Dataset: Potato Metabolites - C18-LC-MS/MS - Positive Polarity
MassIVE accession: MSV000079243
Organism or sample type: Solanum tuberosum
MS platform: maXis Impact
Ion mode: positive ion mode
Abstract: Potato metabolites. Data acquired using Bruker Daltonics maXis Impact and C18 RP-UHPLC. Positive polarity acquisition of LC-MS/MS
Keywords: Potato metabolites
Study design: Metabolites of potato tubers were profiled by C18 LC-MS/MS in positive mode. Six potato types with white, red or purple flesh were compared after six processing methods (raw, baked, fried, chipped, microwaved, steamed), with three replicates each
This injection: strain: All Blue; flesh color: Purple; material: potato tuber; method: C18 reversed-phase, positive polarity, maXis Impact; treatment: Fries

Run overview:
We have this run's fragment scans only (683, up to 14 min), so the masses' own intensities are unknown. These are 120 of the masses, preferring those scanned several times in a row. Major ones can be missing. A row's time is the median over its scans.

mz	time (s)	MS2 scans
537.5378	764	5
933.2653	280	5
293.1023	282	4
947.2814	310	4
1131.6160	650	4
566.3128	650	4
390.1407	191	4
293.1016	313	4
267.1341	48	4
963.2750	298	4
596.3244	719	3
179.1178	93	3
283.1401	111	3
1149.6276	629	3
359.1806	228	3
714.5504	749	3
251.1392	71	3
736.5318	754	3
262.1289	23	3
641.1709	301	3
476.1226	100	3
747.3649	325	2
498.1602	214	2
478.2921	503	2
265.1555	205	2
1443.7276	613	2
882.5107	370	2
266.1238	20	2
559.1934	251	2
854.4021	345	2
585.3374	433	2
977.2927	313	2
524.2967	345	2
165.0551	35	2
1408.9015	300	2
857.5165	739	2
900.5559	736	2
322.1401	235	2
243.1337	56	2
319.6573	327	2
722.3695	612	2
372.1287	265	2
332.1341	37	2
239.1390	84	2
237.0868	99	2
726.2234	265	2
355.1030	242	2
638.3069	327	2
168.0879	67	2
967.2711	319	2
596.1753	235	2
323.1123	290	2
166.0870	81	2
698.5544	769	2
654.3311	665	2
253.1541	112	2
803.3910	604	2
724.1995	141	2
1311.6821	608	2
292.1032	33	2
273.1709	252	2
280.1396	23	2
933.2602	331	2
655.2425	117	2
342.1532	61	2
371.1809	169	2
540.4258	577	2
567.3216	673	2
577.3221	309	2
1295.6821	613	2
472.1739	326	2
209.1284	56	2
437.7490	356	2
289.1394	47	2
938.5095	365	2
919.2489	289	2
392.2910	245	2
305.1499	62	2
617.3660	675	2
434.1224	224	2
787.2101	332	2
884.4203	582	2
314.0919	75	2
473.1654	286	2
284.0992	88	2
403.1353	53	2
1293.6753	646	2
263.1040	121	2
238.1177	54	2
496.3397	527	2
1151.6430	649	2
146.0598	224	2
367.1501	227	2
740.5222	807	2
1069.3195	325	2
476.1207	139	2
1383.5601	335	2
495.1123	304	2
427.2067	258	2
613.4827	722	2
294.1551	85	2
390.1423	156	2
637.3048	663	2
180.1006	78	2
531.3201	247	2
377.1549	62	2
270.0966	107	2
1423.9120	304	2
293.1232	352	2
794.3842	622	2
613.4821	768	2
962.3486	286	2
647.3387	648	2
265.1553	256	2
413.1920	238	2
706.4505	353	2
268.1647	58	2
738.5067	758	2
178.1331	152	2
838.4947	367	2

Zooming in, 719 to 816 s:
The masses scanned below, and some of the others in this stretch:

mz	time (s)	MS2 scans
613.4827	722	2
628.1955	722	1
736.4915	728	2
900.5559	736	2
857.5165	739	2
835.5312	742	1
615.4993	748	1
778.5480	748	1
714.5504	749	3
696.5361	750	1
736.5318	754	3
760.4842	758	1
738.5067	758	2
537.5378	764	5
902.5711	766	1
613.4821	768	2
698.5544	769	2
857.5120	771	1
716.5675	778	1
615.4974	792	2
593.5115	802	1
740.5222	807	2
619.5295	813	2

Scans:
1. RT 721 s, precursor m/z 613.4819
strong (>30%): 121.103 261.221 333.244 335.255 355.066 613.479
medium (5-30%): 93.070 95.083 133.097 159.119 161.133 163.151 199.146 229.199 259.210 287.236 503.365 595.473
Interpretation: Ion C39H65O5+, likely [M+H]+ of C39H64O5; structure open. Much of the strong signal is not assigned to this ion.

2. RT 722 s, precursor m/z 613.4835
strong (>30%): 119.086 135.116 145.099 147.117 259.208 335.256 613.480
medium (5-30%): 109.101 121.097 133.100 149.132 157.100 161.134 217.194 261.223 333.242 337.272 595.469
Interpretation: Ion C39H65O5+, likely [M+H]+ of C39H64O5; structure open. (p = 0.90).
Annotated peaks:
  109.101: C8H13+
  119.086: C9H11+
  133.100: C10H13+
  135.116: C10H15+
  147.117: C11H15+
  149.132: C11H17+
  157.100: C12H13+
  161.134: C12H17+
  217.194: C16H25+
  261.223: C18H29O+
  333.242: C21H33O3+
  335.256: C21H35O3+
  337.272: C21H37O3+
  595.469: C39H63O4+
  613.480: C39H65O5+ (precursor)

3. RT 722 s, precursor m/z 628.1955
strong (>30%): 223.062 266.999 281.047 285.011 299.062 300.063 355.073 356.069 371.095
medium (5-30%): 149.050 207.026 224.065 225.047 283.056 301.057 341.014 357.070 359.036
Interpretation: Likely siloxane background ion. (p = 0.95)

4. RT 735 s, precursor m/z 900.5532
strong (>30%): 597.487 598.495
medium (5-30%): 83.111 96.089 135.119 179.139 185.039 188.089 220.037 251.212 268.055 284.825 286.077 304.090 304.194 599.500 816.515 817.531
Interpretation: Tentative composition C47H83NO13P+. This scan alone may not settle the call. (p = 0.81).
Annotated peaks:
  598.495: C35H69NO4P+
  816.515: C46H75NO9P+

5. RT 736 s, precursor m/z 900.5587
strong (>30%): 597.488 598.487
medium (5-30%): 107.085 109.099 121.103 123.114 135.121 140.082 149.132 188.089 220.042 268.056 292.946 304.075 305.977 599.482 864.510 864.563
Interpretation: Likely the lipid PI 38:6 (C47H79O13P, [M+NH4]+). (p = 0.75).
Annotated peaks:
  107.085: C8H11+
  149.132: C11H17+
  268.056: C8H15NO7P+

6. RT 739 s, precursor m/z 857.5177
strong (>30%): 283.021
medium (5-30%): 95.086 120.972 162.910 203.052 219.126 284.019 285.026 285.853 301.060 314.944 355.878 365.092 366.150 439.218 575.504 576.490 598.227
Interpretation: Ion C43H79NaO13P+, likely [M+Na]+ of C43H79O13P; structure open. (p = 0.75).
Annotated peaks:
  95.086: C7H11+
  203.052: C6H12NaO6+

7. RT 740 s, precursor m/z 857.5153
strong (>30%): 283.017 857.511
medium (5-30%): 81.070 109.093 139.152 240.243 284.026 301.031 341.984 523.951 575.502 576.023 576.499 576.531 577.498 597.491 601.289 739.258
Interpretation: Likely the lipid PI 34:2 (C43H79O13P, [M+Na]+). (p = 0.79).
Annotated peaks:
  81.070: C6H9+
  597.491: C39H65O4+
  857.511: C43H79NaO13P+ (precursor)

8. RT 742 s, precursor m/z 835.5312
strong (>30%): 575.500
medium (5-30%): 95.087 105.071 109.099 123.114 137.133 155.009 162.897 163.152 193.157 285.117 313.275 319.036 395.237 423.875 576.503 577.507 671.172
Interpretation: Comes out with scan 7, and the two masses fit one molecule, C43H79O13P, as [M+Na]+ there and [M+H]+ here. That would make the ion C43H80O13P+.
Annotated peaks:
  95.087: C7H11+
  105.071: C8H9+
  137.133: C10H17+
  285.117: C10H21O9+
  313.275: C19H37O3+
  575.500: C37H67O4+

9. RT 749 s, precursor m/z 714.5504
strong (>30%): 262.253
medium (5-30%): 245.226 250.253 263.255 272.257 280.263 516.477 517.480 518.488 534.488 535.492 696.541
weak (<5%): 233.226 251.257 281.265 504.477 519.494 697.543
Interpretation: A weak lead: HexCer 34:2;O3, C40H75NO9, [M+H]+. (p = 0.53).
Annotated peaks:
  233.226: C17H29+
  245.226: C18H29+
  250.253: C17H32N+
  262.253: C18H32N+
  272.257: C16H34NO2+
  280.263: C18H34NO+
  504.477: C33H62NO2+
  516.477: C34H62NO2+
  534.488: C34H64NO3+
  696.541: C40H74NO8+

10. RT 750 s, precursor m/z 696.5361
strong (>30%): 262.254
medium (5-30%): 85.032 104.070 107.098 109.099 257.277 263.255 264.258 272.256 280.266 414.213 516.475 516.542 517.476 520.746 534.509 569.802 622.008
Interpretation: Elutes with scan 9, and together they fit one molecule, C40H75NO9, as [M+H]+ there and [M+H-H2O]+ here. That would make the ion C40H74NO8+.
Annotated peaks:
  104.070: C4H10NO2+
  262.254: C18H32N+
  272.256: C16H34NO2+
  414.213: C20H32NO8+
  516.475: C34H62NO2+
  517.476: C38H61+

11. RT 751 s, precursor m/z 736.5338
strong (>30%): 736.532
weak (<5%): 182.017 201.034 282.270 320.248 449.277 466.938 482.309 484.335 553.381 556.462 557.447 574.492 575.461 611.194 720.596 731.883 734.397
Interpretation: Tentative composition C40H75NNaO9+. Another ion of the same compound would help confirm this.

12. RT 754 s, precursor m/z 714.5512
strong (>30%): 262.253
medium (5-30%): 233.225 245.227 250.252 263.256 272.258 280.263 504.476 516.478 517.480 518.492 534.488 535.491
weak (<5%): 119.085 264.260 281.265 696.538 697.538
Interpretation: A weak lead: HexCer 34:2;O3, C40H75NO9, [M+H]+. (p = 0.53).
Annotated peaks:
  233.225: C17H29+
  245.227: C18H29+
  250.252: C17H32N+
  262.253: C18H32N+
  272.258: C16H34NO2+
  280.263: C18H34NO+
  504.476: C33H62NO2+
  516.478: C34H62NO2+
  518.492: C34H64NO2+
  534.488: C34H64NO3+
  696.538: C40H74NO8+

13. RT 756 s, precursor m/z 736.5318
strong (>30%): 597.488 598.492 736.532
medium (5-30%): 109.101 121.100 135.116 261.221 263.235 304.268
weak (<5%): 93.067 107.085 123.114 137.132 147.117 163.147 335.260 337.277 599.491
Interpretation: A weak lead: HexCer 34:2;O3, C40H75NO9, [M+Na]+. Another ion of the same compound would help confirm this. (p = 0.60).
Annotated peaks:
  109.101: C8H13+
  121.100: C9H13+
  147.117: C11H15+
  261.221: C18H29O+
  736.532: C40H75NNaO9+ (precursor)

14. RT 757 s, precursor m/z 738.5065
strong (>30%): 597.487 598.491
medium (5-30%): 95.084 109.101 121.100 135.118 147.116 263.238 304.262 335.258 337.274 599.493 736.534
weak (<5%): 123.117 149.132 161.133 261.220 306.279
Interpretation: PE 36:5, C41H72NO8P, [M+H]+; phosphatidylethanolamine by its class-specific fragments.
Annotated peaks:
  109.101: C8H13+
  121.100: C9H13+
  123.117: C9H15+
  135.118: C10H15+
  147.116: C11H15+
  261.220: C18H29O+
  263.238: C18H31O+
  304.262: C20H34NO+
  306.279: C20H36NO+
  335.258: C21H35O3+
  337.274: C21H37O3+
  597.487: C39H65O4+
  598.491: C35H69NO4P+

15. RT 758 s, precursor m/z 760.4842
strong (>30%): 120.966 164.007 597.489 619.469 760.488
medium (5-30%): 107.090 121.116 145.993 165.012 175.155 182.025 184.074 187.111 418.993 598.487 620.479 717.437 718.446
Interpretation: Comes out with scan 14, and the two masses fit one molecule, C41H72NO8P, as [M+H]+ there and [M+Na]+ here. That would make the ion C41H72NNaO8P+.
Annotated peaks:
  164.007: C2H8NNaO4P+
  187.111: C13H15O+
  619.469: C39H64NaO4+
  718.446: C38H66NNaO8P+
  760.488: C41H72NNaO8P+ (precursor)

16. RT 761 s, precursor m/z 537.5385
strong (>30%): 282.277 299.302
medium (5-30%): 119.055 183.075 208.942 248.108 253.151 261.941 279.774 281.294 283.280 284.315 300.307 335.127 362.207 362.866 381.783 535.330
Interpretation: [M+H]+ of C34H68N2O2; a weak lead is N-[2-(hexadecanoylamino)ethyl]hexadecanamide, CCCCCCCCCCCCCCCC(=O)NCCNC(=O)CCCCCCCCCCCCCCC or something close to it. This scan alone may not settle the call. (p = 0.70).
Annotated peaks:
  281.294: C18H37N2+
  282.277: C18H36NO+

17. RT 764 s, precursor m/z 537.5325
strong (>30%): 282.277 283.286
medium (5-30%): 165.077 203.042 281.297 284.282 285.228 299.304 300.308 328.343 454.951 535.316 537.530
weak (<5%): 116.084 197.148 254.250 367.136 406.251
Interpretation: [M+H]+ of C34H68N2O2; a weak lead is N-[2-(hexadecanoylamino)ethyl]hexadecanamide, CCCCCCCCCCCCCCCC(=O)NCCNC(=O)CCCCCCCCCCCCCCC or something close to it. (p = 0.63). Class: Fatty Acyls.
Annotated peaks:
  281.297: C18H37N2+
  282.277: C18H36NO+
  299.304: C18H39N2O+
  537.530: C34H69N2O2+ (precursor)

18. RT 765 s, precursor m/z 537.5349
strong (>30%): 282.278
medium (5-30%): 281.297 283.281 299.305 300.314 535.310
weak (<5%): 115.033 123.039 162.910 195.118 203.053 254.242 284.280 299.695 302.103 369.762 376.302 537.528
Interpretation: [M+H]+ of C34H68N2O2; a weak lead is N-[2-(hexadecanoylamino)ethyl]hexadecanamide, CCCCCCCCCCCCCCCC(=O)NCCNC(=O)CCCCCCCCCCCCCCC or something close to it. (p = 0.65). Class: Fatty Acyls.
Annotated peaks:
  281.297: C18H37N2+
  282.278: C18H36NO+
  299.305: C18H39N2O+
  537.528: C34H69N2O2+ (precursor)

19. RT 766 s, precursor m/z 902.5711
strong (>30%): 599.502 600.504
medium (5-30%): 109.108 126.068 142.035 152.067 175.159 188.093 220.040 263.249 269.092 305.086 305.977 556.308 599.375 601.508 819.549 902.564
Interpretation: Ion C47H85NO13P+, likely [M+NH4]+ of C47H81O13P; structure open. (p = 0.80). Class: Glycerophospholipids.
Annotated peaks:
  188.093: C8H14NO4+
  269.092: C13H18O4P+
  305.086: C12H17O9+
  599.502: C39H67O4+
  902.564: C47H85NO13P+ (precursor)

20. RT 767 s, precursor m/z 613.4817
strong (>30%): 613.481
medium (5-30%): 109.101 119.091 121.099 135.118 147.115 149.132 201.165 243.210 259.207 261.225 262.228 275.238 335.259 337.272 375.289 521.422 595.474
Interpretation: Ion C39H65O5+, likely [M+H]+ of C39H64O5; structure open. (p = 0.86).
Annotated peaks:
  109.101: C8H13+
  135.118: C10H15+
  149.132: C11H17+
  201.165: C15H21+
  243.210: C18H27+
  259.207: C18H27O+
  275.238: C19H31O+
  335.259: C21H35O3+
  337.272: C21H37O3+
  375.289: C24H39O3+
  521.422: C32H57O5+
  595.474: C39H63O4+
  613.481: C39H65O5+ (precursor)

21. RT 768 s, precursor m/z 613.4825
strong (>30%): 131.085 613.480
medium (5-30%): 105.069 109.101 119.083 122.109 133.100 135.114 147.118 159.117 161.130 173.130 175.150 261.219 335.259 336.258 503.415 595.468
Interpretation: Tentative composition C39H65O5+.

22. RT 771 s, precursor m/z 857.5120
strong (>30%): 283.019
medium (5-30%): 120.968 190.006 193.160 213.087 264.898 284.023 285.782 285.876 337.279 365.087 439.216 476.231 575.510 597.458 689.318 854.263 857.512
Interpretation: Ion C43H79NaO13P+, likely [M+Na]+ of C43H79O13P; structure open. (p = 0.75). Class: Glycerophospholipids.
Annotated peaks:
  120.968: C2H2O4P+
  193.160: C13H21O+
  857.512: C43H79NaO13P+ (precursor)

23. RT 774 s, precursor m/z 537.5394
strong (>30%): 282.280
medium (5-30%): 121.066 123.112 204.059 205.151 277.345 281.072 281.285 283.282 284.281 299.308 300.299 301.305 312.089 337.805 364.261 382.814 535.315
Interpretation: Ion C34H69N2O2+, likely [M+H]+ of C34H68N2O2; structure open. This scan alone may not settle the call. (p = 0.77).
Annotated peaks:
  281.285: C19H37O+
  282.280: C18H36NO+
Possible structures for C34H68N2O2 [M+H]+ (probability):
  N-[2-(hexadecanoylamino)ethyl]hexadecanamide, CCCCCCCCCCCCCCCC(=O)NCCNC(=O)CCCCCCCCCCCCCCC: 0.28
  2-hexyl-N-[2-(2-hexyldecanoylamino)ethyl]decanamide, CCCCCCCCC(CCCCCC)C(=O)NCCNC(=O)C(CCCCCC)CCCCCCCC: 0.03
  other: 0.69

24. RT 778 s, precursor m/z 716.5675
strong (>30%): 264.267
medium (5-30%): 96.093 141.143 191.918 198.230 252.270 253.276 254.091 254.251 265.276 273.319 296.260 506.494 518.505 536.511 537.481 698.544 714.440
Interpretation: Likely the lipid HexCer 34:1;O3 (C40H77NO9, [M+H]+). (p = 0.75).
Annotated peaks:
  252.270: C17H34N+
  264.267: C18H34N+
  296.260: C18H34NO2+
  506.494: C33H64NO2+

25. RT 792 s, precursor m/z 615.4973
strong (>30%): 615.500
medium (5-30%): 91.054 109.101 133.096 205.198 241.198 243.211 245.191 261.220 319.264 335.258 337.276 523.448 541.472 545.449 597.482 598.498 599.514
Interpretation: Tentative composition C39H67O5+.
Annotated peaks:
  91.054: C7H7+
  109.101: C8H13+
  243.211: C18H27+
  245.191: C17H25O+
  261.220: C18H29O+
  319.264: C21H35O2+
  335.258: C21H35O3+
  337.276: C21H37O3+
  523.448: C36H59O2+
  615.500: C39H67O5+ (precursor)

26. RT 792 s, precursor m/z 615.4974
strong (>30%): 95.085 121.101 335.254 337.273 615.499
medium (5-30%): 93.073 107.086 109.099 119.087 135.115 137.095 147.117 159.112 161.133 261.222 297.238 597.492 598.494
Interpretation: The ion is C39H67O5+.

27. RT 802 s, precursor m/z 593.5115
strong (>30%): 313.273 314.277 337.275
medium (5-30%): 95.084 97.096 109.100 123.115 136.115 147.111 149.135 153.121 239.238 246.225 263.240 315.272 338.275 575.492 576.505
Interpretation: Ion C37H69O5+, likely [M+H]+ of C37H68O5; structure open. (p = 0.84). Class: Glycerolipids. This scan alone may not settle the call.
Annotated peaks:
  95.084: C7H11+
  109.100: C8H13+
  123.115: C9H15+
  239.238: C16H31O+
  313.273: C19H37O3+
  337.275: C21H37O3+

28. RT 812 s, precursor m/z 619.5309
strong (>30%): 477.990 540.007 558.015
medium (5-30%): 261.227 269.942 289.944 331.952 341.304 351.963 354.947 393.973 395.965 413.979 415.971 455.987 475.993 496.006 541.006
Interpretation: Tentative composition C39H71O5+. Much of the strong signal is not assigned to this ion.

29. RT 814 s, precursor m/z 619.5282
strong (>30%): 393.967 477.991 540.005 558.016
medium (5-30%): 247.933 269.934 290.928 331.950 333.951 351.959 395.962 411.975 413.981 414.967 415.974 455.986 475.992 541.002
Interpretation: Tentative composition C39H71O5+. Much of the strong signal is not assigned to this ion.

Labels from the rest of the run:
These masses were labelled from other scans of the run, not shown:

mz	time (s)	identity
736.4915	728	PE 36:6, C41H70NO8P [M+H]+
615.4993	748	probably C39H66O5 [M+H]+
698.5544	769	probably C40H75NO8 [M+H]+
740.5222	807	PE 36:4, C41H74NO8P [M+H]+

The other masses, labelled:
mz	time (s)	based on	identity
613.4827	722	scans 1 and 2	probably C39H64O5 [M+H]+ (the spectrum may be mixed)
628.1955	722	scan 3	probably a siloxane background ion
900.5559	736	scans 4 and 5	likely PI 38:6, C47H79O13P [M+NH4]+
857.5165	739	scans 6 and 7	likely PI 34:2, C43H79O13P [M+Na]+
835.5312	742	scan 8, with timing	probably [M+H]+ of the molecule that gives 857.5165 (likely PI 34:2)
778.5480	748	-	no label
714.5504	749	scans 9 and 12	tentatively HexCer 34:2;O3, C40H75NO9 [M+H]+
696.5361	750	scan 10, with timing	probably [M+H-H2O]+ of the molecule that gives 714.5504 (tentatively HexCer 34:2;O3)
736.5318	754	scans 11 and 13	tentatively HexCer 34:2;O3, C40H75NO9 [M+Na]+
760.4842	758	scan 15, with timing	probably [M+Na]+ of the molecule that gives 738.5067 (PE 36:5)
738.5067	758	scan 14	PE 36:5, C41H72NO8P [M+H]+
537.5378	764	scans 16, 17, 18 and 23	tentatively N-[2-(hexadecanoylamino)ethyl]hexadecanamide or an isomer, C34H68N2O2 [M+H]+, usually a lab contaminant
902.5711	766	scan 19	probably C47H81O13P [M+NH4]+
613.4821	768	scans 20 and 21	probably C39H64O5 [M+H]+
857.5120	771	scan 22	probably C43H79O13P [M+Na]+
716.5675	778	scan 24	likely HexCer 34:1;O3, C40H77NO9 [M+H]+
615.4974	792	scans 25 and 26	tentatively C39H67O5+
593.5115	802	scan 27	probably C37H68O5 [M+H]+
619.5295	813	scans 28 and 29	tentatively C39H71O5+ (the spectrum may be mixed)

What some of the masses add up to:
- At 739 s, 2 masses probably come from one molecule, likely PI 34:2 (C43H79O13P): 857.5165 [M+Na]+ and 835.5312 [M+H]+.
- At 749 s, 2 masses probably come from one molecule, tentatively HexCer 34:2;O3 (C40H75NO9): 714.5504 [M+H]+ and 696.5361 [M+H-H2O]+.
- At 758 s, 2 masses probably come from one molecule, PE 36:5 (C41H72NO8P): 738.5067 [M+H]+ and 760.4842 [M+Na]+.